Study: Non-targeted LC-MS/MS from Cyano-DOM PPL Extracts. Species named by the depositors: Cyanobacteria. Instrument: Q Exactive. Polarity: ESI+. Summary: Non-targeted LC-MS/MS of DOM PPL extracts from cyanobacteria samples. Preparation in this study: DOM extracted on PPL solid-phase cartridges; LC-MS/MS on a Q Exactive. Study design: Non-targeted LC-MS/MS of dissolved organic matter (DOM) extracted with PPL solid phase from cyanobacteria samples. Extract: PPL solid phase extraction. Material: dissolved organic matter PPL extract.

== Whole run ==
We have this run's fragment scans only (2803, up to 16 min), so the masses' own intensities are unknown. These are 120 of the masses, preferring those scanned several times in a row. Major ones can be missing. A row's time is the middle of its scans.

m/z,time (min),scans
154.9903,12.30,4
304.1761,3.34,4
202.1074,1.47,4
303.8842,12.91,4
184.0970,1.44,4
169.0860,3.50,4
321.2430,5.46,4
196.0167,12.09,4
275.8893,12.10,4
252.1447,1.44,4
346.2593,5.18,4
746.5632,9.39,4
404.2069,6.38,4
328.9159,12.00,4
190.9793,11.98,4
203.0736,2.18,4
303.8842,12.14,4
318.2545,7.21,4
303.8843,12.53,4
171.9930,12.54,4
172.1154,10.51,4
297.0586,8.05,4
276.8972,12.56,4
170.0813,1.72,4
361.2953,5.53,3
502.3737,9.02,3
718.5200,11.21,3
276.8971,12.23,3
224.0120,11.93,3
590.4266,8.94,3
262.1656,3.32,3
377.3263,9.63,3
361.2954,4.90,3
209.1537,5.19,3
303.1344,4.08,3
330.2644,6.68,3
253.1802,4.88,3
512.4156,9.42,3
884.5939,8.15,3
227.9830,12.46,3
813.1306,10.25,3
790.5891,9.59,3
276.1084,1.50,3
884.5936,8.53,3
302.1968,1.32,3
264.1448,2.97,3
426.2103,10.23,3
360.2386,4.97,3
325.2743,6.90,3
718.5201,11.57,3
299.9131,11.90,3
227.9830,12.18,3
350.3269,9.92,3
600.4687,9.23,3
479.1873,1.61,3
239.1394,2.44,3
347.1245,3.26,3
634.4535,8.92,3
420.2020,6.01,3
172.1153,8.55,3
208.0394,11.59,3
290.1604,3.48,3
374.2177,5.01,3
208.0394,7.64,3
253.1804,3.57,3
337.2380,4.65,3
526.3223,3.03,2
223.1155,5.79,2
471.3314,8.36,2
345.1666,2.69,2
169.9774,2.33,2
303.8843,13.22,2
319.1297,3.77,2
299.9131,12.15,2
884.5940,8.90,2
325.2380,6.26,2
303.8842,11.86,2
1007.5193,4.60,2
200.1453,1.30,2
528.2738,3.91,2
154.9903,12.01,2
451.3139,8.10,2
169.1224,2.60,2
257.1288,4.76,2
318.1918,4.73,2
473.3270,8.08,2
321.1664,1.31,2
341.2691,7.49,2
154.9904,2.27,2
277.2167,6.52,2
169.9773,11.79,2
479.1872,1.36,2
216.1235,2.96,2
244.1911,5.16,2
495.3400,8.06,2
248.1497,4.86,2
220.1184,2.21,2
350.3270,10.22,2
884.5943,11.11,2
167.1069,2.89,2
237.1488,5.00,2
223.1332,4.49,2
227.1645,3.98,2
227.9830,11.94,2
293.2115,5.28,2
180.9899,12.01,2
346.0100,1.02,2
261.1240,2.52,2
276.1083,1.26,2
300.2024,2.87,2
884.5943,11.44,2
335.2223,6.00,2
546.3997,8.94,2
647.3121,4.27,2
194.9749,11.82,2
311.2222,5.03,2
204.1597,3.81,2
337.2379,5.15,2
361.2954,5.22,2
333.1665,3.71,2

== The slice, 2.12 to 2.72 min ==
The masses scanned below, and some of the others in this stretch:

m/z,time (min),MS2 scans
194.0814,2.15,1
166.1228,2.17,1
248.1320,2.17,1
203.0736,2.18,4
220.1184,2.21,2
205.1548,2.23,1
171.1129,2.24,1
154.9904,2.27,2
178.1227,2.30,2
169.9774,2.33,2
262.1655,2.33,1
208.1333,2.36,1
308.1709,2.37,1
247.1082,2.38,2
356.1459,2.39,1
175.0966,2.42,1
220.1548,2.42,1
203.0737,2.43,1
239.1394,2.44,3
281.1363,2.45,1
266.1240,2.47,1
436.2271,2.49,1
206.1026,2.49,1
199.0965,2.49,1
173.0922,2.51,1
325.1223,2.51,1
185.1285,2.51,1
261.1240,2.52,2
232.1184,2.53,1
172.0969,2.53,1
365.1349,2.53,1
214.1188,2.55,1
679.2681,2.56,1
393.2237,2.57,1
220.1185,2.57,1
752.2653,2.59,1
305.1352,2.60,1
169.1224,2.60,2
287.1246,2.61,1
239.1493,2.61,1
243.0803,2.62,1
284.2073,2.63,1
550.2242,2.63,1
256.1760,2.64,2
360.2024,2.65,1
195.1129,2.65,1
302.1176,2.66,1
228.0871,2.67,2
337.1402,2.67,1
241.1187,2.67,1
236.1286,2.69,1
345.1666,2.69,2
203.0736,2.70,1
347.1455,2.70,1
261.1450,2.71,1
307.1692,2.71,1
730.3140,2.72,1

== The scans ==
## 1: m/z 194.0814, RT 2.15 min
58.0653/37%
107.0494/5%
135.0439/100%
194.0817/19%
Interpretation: The ion is C10H12NO3+.
Peaks: 58.0653 = C3H8N+; 107.0494 = C7H7O+ loss of C3H5NO2; 135.0439 = C8H7O2+ loss of C2H5NO; 194.0817 = C10H12NO3+ (precursor)
Structure candidates for C10H11NO3 [M+H]+, most likely first: 22% Phenylacetylglycine, O=C(O)CNC(=O)Cc1ccccc1; 78% other

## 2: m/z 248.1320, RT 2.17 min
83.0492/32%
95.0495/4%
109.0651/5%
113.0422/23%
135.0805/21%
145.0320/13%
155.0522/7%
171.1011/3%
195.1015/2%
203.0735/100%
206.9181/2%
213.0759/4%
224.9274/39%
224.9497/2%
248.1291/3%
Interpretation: Best ion formula, uncertain: C11H22NO3S+.
Peaks: 83.0492 = C5H7O+; 95.0495 = C6H7O+; 109.0651 = C7H9O+; 113.0422 = C6H9S+; 135.0805 = C9H11O+; 145.0320 = C6H9O2S+; 155.0522 = C8H11OS+; 203.0735 = C9H15O3S+ loss of C2H7N; 248.1291 = C11H22NO3S+ (precursor)

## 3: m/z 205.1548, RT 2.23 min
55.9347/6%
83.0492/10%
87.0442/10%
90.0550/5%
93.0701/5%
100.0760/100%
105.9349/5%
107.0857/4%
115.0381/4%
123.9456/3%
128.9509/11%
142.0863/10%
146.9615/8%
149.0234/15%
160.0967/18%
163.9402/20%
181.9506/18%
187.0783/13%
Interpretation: Best ion formula, uncertain: C9H21N2O3+.
Peaks: 83.0492 = C5H7O+; 87.0442 = C4H7O2+; 90.0550 = C3H8NO2+; 93.0701 = C7H9+; 100.0760 = C5H10NO+; 142.0863 = C7H12NO2+; 160.0967 = C7H14NO3+ loss of C2H7N

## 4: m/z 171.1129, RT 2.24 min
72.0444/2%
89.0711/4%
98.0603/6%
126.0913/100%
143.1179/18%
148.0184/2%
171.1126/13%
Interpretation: The ion is C8H15N2O2+.
Peaks: 98.0603 = C5H8NO+ loss of C3H7NO; 126.0913 = C7H12NO+ loss of CH3NO; 143.1179 = C7H15N2O+ loss of CO; 171.1126 = C8H15N2O2+ (precursor)
Structure candidates for C8H14N2O2 [M+H]+, most likely first: 10% Levetiracetam, CCC(C(N)=O)N1CCCC1=O; 3% N-(3-formamidopropyl)but-2-enamide, CC=CC(=O)NCCCNC=O; 87% other

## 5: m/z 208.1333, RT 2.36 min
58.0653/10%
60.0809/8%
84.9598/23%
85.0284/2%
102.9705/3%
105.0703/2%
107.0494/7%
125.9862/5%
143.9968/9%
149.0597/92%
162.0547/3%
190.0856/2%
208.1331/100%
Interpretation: The ion is C12H18NO2+.
Peaks: 58.0653 = C3H8N+; 60.0809 = C3H10N+; 107.0494 = C7H7O+; 149.0597 = C9H9O2+ loss of C3H9N; 208.1331 = C12H18NO2+ (precursor)

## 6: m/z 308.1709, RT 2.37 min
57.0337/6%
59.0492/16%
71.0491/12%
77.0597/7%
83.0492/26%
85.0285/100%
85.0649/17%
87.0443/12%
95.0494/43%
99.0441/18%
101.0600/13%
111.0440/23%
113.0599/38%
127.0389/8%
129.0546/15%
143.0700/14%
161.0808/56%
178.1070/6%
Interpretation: Likely formula C13H22O7 ([M+NH4]+, ion C13H26NO7+).
Peaks: 57.0337 = C3H5O+; 59.0492 = C3H7O+; 71.0491 = C4H7O+; 77.0597 = C3H9O2+; 83.0492 = C5H7O+; 85.0285 = C4H5O2+; 85.0649 = C5H9O+; 87.0443 = C4H7O2+; 95.0494 = C6H7O+; 99.0441 = C5H7O2+; 101.0600 = C5H9O2+; 111.0440 = C6H7O2+; 113.0599 = C6H9O2+; 127.0389 = C6H7O3+; 129.0546 = C6H9O3+; 143.0700 = C7H11O3+; 161.0808 = C7H13O4+; 178.1070 = C7H16NO4+

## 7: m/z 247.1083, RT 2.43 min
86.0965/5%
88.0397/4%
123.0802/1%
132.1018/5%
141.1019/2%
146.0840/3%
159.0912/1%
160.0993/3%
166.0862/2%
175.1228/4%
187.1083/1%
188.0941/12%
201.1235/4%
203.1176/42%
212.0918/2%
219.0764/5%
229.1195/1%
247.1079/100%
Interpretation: Likely formula C13H14N2O3 ([M+H]+, ion C13H15N2O3+).
Peaks: 88.0397 = C3H6NO2+; 175.1228 = C11H15N2+ loss of C2O3; 188.0941 = C11H12N2O+•; 203.1176 = C12H15N2O+ loss of CO2; 219.0764 = C11H11N2O3+ loss of C2H4; 247.1079 = C13H15N2O3+ (precursor)
Structure candidates for C13H14N2O3 [M+H]+, most likely first: 19% CCC1(O)C(=O)OCc2cn3cc(C)nc3cc21 (in silico); 81% other

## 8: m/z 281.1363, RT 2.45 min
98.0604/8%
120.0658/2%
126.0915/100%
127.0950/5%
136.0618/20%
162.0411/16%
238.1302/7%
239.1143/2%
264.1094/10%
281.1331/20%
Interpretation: Formula candidates: C11H17N6O3+ 0.76; C11H25N2O2S2+ 0.09. Top candidate: [M+H]+ of C11H16N6O3. Assuming C11H17N6O3+: assigned ions: 264.1094 C11H14N5O3+, 238.1302 C10H16N5O2+, 162.0411 C6H4N5O+, 136.0618 C5H6N5+, 126.0915 C7H12NO+, 98.0604 C5H8NO+.

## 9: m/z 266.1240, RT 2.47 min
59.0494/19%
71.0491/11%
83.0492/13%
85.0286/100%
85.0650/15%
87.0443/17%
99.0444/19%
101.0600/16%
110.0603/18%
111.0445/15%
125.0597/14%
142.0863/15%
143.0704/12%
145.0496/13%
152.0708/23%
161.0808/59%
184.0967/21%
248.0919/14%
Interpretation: The ion is C10H20NO7+.
Peaks: 59.0494 = C3H7O+; 71.0491 = C4H7O+; 83.0492 = C5H7O+; 85.0286 = C4H5O2+; 85.0650 = C5H9O+; 87.0443 = C4H7O2+; 99.0444 = C5H7O2+; 101.0600 = C5H9O2+; 111.0445 = C6H7O2+; 125.0597 = C7H9O2+; 143.0704 = C7H11O3+; 145.0496 = C6H9O4+; 152.0708 = C8H10NO2+; 161.0808 = C7H13O4+; 184.0967 = C9H14NO3+

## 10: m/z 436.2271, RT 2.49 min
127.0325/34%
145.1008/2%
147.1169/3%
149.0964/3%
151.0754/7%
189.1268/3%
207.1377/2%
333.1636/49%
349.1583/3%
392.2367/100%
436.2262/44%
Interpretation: Losses from the precursor: CO2 to 392.2367. Formula candidates: C22H34N3O4S+ 0.68. Top candidate: [M+H]+ of C22H33N3O4S. Assuming C22H34N3O4S+: assigned product ions: 392.2367 C21H34N3O2S+, 333.1636 C18H25N2O2S+, 151.0754 C9H11O2+, 127.0325 C5H7N2S+.

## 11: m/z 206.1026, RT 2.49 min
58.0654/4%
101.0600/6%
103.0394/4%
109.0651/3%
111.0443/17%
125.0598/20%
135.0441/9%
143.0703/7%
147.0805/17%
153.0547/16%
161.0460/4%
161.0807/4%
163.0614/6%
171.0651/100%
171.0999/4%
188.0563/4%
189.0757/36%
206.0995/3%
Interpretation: Likely formula C8H12O5 ([M+NH4]+, ion C8H16NO5+).
Peaks: 101.0600 = C5H9O2+; 111.0443 = C6H7O2+; 125.0598 = C7H9O2+; 135.0441 = C8H7O2+; 143.0703 = C7H11O3+ loss of CH5NO2; 153.0547 = C8H9O3+ loss of 2 H2O + NH3; 161.0807 = C7H13O4+ loss of CH3NO; 171.0651 = C8H11O4+ loss of H2O + NH3; 189.0757 = C8H13O5+ loss of NH3

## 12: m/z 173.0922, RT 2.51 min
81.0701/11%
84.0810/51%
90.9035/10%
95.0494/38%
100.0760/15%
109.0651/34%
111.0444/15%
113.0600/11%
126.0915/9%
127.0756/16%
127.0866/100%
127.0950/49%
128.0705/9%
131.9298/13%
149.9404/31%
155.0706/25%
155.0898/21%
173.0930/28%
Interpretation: Likely formula C7H12N2O3 ([M+H]+, ion C7H13N2O3+). Likely class: Carboxylic acids and derivatives.
Peaks: 81.0701 = C6H9+ loss of CH4N2O3; 84.0810 = C5H10N+ loss of C2H3NO3; 95.0494 = C6H7O+ loss of CH6N2O2; 100.0760 = C5H10NO+ loss of C2H3NO2; 111.0444 = C6H7O2+ loss of CH6N2O; 113.0600 = C6H9O2+ loss of CH4N2O; 127.0866 = C6H11N2O+ loss of CH2O2; 128.0705 = C6H10NO2+ loss of CH3NO; 173.0930 = C7H13N2O3+ (precursor)

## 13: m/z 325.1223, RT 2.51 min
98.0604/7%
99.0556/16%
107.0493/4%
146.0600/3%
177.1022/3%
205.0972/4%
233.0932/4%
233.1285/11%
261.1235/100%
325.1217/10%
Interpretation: Likely formula C15H20N2O4S ([M+H]+, ion C15H21N2O4S+). Likely class: Carboxylic acids and derivatives.
Peaks: 98.0604 = C5H8NO+; 99.0556 = C4H7N2O+; 205.0972 = C11H13N2O2+; 233.1285 = C13H17N2O2+ loss of C2H4O2S; 261.1235 = C14H17N2O3+ loss of CH4OS; 325.1217 = C15H21N2O4S+ (precursor)

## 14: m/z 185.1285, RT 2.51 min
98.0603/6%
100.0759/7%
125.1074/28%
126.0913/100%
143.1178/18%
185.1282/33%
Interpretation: The ion is C9H17N2O2+. Likely class: Pyrrolidines.
Peaks: 98.0603 = C5H8NO+ loss of C4H9NO; 100.0759 = C5H10NO+ loss of C4H7NO; 125.1074 = C7H13N2+ loss of C2H4O2; 126.0913 = C7H12NO+ loss of C2H5NO; 143.1178 = C7H15N2O+ loss of C2H2O; 185.1282 = C9H17N2O2+ (precursor)

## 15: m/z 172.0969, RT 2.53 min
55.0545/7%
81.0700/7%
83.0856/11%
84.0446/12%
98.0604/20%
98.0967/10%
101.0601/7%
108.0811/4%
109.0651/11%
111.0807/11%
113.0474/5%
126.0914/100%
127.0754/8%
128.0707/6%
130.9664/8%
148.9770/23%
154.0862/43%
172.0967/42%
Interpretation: Best ion formula, uncertain: C8H14NO3+.
Peaks: 55.0545 = C4H7+; 81.0700 = C6H9+ loss of C2H5NO3; 83.0856 = C6H11+ loss of C2H3NO3; 84.0446 = C4H6NO+ loss of C4H8O2; 98.0604 = C5H8NO+ loss of C3H6O2; 98.0967 = C6H12N+ loss of C2H2O3; 101.0601 = C5H9O2+ loss of C3H5NO; 108.0811 = C7H10N+ loss of CH2O2 + H2O; 109.0651 = C7H9O+ loss of CH5NO2; 111.0807 = C7H11O+ loss of CH3NO2; 126.0914 = C7H12NO+ loss of CH2O2; 127.0754 = C7H11O2+ loss of CH3NO; 128.0707 = C6H10NO2+ loss of C2H4O; 154.0862 = C8H12NO2+ loss of H2O; 172.0967 = C8H14NO3+ (precursor)

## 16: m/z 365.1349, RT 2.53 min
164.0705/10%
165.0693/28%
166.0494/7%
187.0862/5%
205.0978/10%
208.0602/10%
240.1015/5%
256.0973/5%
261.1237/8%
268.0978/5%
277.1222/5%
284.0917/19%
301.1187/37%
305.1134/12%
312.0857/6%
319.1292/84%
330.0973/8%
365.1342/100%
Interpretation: Likely formula C17H20N2O7 ([M+H]+, ion C17H21N2O7+).
Peaks: 164.0705 = C9H10NO2+; 165.0693 = C13H9+; 166.0494 = C8H8NO3+; 187.0862 = C11H11N2O+; 205.0978 = C11H13N2O2+; 208.0602 = C10H10NO4+; 240.1015 = C15H14NO2+; 256.0973 = C15H14NO3+; 261.1237 = C14H17N2O3+; 268.0978 = C16H14NO3+; 284.0917 = C16H14NO4+; 301.1187 = C16H17N2O4+ loss of CH2O2 + H2O; 305.1134 = C15H17N2O5+ loss of C2H4O2; 319.1292 = C16H19N2O5+ loss of CH2O2; 330.0973 = C17H16NO6+ loss of H2O + NH3; 365.1342 = C17H21N2O7+ (precursor)

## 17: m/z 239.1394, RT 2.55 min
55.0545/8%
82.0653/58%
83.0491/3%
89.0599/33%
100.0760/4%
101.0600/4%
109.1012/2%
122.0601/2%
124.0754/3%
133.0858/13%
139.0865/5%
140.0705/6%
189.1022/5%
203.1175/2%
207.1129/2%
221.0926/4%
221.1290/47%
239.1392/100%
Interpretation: The ion is C12H19N2O3+.
Peaks: 55.0545 = C4H7+; 82.0653 = C5H8N+; 83.0491 = C5H7O+; 100.0760 = C5H10NO+; 101.0600 = C5H9O2+; 122.0601 = C7H8NO+; 124.0754 = C7H10NO+; 139.0865 = C7H11N2O+; 140.0705 = C7H10NO2+ loss of C5H9NO; 189.1022 = C11H13N2O+; 203.1175 = C12H15N2O+ loss of 2 H2O; 207.1129 = C11H15N2O2+ loss of CH4O; 221.1290 = C12H17N2O2+ loss of H2O; 239.1392 = C12H19N2O3+ (precursor)

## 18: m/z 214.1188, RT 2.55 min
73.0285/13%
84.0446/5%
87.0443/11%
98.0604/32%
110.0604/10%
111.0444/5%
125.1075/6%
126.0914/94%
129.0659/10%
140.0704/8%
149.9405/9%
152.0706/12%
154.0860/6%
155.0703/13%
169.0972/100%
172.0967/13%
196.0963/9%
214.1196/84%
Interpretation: Likely formula C9H15N3O3 ([M+H]+, ion C9H16N3O3+).
Peaks: 73.0285 = C3H5O2+; 84.0446 = C4H6NO+; 87.0443 = C4H7O2+; 98.0604 = C5H8NO+; 110.0604 = C6H8NO+; 111.0444 = C6H7O2+; 125.1075 = C7H13N2+ loss of C2H3NO3; 126.0914 = C7H12NO+ loss of C2H4N2O2; 129.0659 = C5H9N2O2+ loss of C4H7NO; 140.0704 = C7H10NO2+ loss of C2H6N2O; 152.0706 = C8H10NO2+ loss of CH6N2O; 154.0860 = C8H12NO2+ loss of CH4N2O; 155.0703 = C8H11O3+ loss of CH5N3; 169.0972 = C8H13N2O2+ loss of CH3NO; 172.0967 = C8H14NO3+ loss of CH2N2; 214.1196 = C9H16N3O3+ (precursor)
Structure candidates for C9H15N3O3 [M+H]+, most likely first: 26% N'-[3-(2-oxopyrrolidin-1-yl)propyl]oxamide, NC(=O)C(=O)NCCCN1CCCC1=O; 74% other

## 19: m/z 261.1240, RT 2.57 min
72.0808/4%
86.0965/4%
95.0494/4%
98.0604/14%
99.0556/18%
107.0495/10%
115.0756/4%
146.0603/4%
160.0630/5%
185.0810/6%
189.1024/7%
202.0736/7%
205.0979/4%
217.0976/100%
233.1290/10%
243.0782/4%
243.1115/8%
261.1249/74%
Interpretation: The ion is C14H17N2O3+.
Peaks: 72.0808 = C4H10N+; 86.0965 = C5H12N+; 95.0494 = C6H7O+; 98.0604 = C5H8NO+; 99.0556 = C4H7N2O+; 107.0495 = C7H7O+; 189.1024 = C11H13N2O+ loss of C3H4O2; 205.0979 = C11H13N2O2+ loss of C3H4O; 217.0976 = C12H13N2O2+ loss of C2H4O; 233.1290 = C13H17N2O2+ loss of CO; 261.1249 = C14H17N2O3+ (precursor)

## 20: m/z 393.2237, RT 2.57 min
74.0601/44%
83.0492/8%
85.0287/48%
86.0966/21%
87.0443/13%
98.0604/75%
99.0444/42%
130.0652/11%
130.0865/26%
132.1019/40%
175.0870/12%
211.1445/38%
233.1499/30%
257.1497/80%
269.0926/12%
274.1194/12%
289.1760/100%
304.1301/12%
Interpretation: Formula candidates: C17H33N2O8+ 0.67. Assuming C17H33N2O8+: assigned ions: 289.1760 C13H25N2O5+, 257.1497 C12H21N2O4+, 233.1499 C10H21N2O4+, 211.1445 C11H19N2O2+, 175.0870 C10H11N2O+, 132.1019 C6H14NO2+, 130.0865 C6H12NO2+, 130.0652 C9H8N+, 99.0444 C5H7O2+, 98.0604 C5H8NO+, 87.0443 C4H7O2+, 86.0966 C5H12N+, 85.0287 C4H5O2+, 83.0492 C5H7O+, 74.0601 C3H8NO+.

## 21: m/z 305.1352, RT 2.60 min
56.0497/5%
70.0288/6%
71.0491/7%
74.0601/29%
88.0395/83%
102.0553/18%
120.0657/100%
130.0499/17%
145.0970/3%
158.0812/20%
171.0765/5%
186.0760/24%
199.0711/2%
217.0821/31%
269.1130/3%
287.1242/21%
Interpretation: Likely formula C12H20N2O7 ([M+H]+, ion C12H21N2O7+). Likely class: Carboxylic acids and derivatives.
Peaks: 56.0497 = C3H6N+; 70.0288 = C3H4NO+; 71.0491 = C4H7O+; 74.0601 = C3H8NO+; 88.0395 = C3H6NO2+; 102.0553 = C4H8NO2+; 120.0657 = C4H10NO3+; 130.0499 = C5H8NO3+; 158.0812 = C7H12NO3+; 171.0765 = C7H11N2O3+; 186.0760 = C8H12NO4+; 217.0821 = C8H13N2O5+ loss of C4H8O2; 287.1242 = C12H19N2O6+ loss of H2O
Structure candidates for C12H20N2O7 [M+H]+, most likely first: 8% CCCC(=O)NC(CC(=O)O)C(=O)NC(C(=O)O)C(C)O (in silico); 4% CC(C)C(=O)NC(CC(=O)O)C(=O)NC(C(=O)O)C(C)O (in silico); 88% other

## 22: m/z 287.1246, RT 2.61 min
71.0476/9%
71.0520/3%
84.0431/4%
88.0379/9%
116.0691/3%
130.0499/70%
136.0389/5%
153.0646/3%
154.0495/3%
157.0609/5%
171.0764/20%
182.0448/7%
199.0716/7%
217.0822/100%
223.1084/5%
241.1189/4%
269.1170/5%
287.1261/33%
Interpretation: Comes out with scan 21, and together they fit one molecule, C12H20N2O7, as [M+H]+ there and [M+H-H2O]+ here. That would make the ion C12H19N2O6+.
Peaks: 130.0499 = C5H8NO3+; 136.0389 = C7H6NO2+; 157.0609 = C6H9N2O3+; 171.0764 = C7H11N2O3+; 182.0448 = C8H8NO4+; 199.0716 = C8H11N2O4+ loss of C4H8O2; 217.0822 = C8H13N2O5+ loss of C4H6O; 223.1084 = C11H15N2O3+ loss of CH2O2 + H2O; 287.1261 = C12H19N2O6+ (precursor)

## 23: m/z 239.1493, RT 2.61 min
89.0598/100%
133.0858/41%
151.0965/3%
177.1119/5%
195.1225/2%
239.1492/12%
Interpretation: The ion is C10H23O6+. Possibly formed in the source.
Peaks: 89.0598 = C4H9O2+; 133.0858 = C6H13O3+; 177.1119 = C8H17O4+ loss of C2H6O2; 239.1492 = C10H23O6+ (precursor)

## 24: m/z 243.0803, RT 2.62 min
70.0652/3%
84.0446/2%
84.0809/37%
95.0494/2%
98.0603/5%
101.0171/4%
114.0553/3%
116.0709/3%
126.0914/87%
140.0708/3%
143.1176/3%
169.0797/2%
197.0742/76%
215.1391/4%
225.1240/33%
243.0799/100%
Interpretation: The ion is C10H15N2O3S+.
Peaks: 84.0809 = C5H10N+; 98.0603 = C5H8NO+; 101.0171 = C3H5N2S+; 126.0914 = C7H12NO+; 197.0742 = C9H13N2OS+ loss of CH2O2; 243.0799 = C10H15N2O3S+ (precursor)

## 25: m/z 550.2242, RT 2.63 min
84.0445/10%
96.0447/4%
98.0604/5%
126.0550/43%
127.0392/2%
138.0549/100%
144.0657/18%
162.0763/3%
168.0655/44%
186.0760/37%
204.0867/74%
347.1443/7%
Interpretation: The ion is C22H36N3O13+. Likely class: Organooxygen compounds.
Peaks: 84.0445 = C4H6NO+; 98.0604 = C5H8NO+; 126.0550 = C6H8NO2+; 138.0549 = C7H8NO2+; 144.0657 = C6H10NO3+; 168.0655 = C8H10NO3+; 186.0760 = C8H12NO4+; 204.0867 = C8H14NO5+; 347.1443 = C14H23N2O8+

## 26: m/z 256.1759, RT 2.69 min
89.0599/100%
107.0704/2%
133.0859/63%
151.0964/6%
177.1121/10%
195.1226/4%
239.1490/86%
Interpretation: [M+NH4]+ of C10H22O6: pentaethylene glycol, OCCOCCOCCOCCOCCO.
Peaks: 89.0599 = C4H9O2+ (piece *CCOCCO); 133.0859 = C6H13O3+ (piece *CCOCCOCCO); 151.0964 = C6H15O4+ (piece *OCCOCCOCCO); 177.1121 = C8H17O4+ (piece *CCOCCOCCOCCO); 195.1226 = C8H19O5+ (piece *OCCOCCOCCOCCO); 239.1490 = C10H23O6+ loss of NH3
Structure candidates for C10H22O6 [M+NH4]+, most likely first: 91% pentaethylene glycol, OCCOCCOCCOCCOCCO; 9% other

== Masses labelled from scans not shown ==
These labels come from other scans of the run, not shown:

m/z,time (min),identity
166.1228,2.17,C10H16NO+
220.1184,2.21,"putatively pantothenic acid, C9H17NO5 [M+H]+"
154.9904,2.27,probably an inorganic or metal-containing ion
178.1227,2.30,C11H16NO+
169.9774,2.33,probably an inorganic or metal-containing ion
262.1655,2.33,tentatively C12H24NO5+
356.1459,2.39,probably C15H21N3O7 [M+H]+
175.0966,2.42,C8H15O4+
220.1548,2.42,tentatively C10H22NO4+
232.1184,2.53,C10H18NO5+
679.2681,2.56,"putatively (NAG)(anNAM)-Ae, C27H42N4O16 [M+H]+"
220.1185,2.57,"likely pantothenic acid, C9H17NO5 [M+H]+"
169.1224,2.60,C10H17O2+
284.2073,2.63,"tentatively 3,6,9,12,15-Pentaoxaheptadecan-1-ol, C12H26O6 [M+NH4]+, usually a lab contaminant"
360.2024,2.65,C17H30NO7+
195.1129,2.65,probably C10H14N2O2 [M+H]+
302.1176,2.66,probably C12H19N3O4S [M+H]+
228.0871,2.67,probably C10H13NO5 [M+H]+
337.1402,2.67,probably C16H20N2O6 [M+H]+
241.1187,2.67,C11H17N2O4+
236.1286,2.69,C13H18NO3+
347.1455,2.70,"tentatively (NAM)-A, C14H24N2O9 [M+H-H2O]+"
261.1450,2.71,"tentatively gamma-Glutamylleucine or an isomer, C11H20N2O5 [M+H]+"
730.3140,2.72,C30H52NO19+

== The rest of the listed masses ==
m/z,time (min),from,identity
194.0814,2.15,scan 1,C10H12NO3+
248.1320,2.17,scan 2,tentatively C11H22NO3S+
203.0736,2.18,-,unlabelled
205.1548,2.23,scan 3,tentatively C9H21N2O3+
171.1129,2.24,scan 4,C8H15N2O2+
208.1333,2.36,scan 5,C12H18NO2+
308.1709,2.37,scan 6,probably C13H22O7 [M+NH4]+
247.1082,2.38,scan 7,probably C13H14N2O3 [M+H]+
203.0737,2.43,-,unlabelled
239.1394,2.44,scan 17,C12H19N2O3+
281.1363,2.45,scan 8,unlabelled
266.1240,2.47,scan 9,C10H20NO7+
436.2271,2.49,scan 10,unlabelled
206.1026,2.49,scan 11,probably C8H12O5 [M+NH4]+
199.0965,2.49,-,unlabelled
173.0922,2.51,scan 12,probably C7H12N2O3 [M+H]+
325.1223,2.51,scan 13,probably C15H20N2O4S [M+H]+
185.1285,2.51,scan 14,C9H17N2O2+
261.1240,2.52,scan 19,C14H17N2O3+
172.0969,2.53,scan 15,tentatively C8H14NO3+
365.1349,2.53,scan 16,probably C17H20N2O7 [M+H]+
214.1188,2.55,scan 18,probably C9H15N3O3 [M+H]+
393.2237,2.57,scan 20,unlabelled
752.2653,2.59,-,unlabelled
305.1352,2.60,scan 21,probably C12H20N2O7 [M+H]+
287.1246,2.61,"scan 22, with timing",probably [M+H-H2O]+ of the molecule that gives 305.1352 (C12H20N2O7)
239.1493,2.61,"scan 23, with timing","probably [M+H]+ of the molecule that gives 256.1760 (pentaethylene glycol), usually a lab contaminant"
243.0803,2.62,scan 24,C10H15N2O3S+
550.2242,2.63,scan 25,C22H36N3O13+
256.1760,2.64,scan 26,"pentaethylene glycol, C10H22O6 [M+NH4]+, usually a lab contaminant"
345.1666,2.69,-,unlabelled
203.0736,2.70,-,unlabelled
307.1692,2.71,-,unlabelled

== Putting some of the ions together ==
- At 2.60 min, 2 masses probably come from one molecule, C12H20N2O7: 305.1352 [M+H]+ and 287.1246 [M+H-H2O]+.
- At 2.64 min, 2 masses probably come from one molecule, pentaethylene glycol (C10H22O6), usually a lab contaminant: 256.1760 [M+NH4]+ and 239.1493 [M+H]+.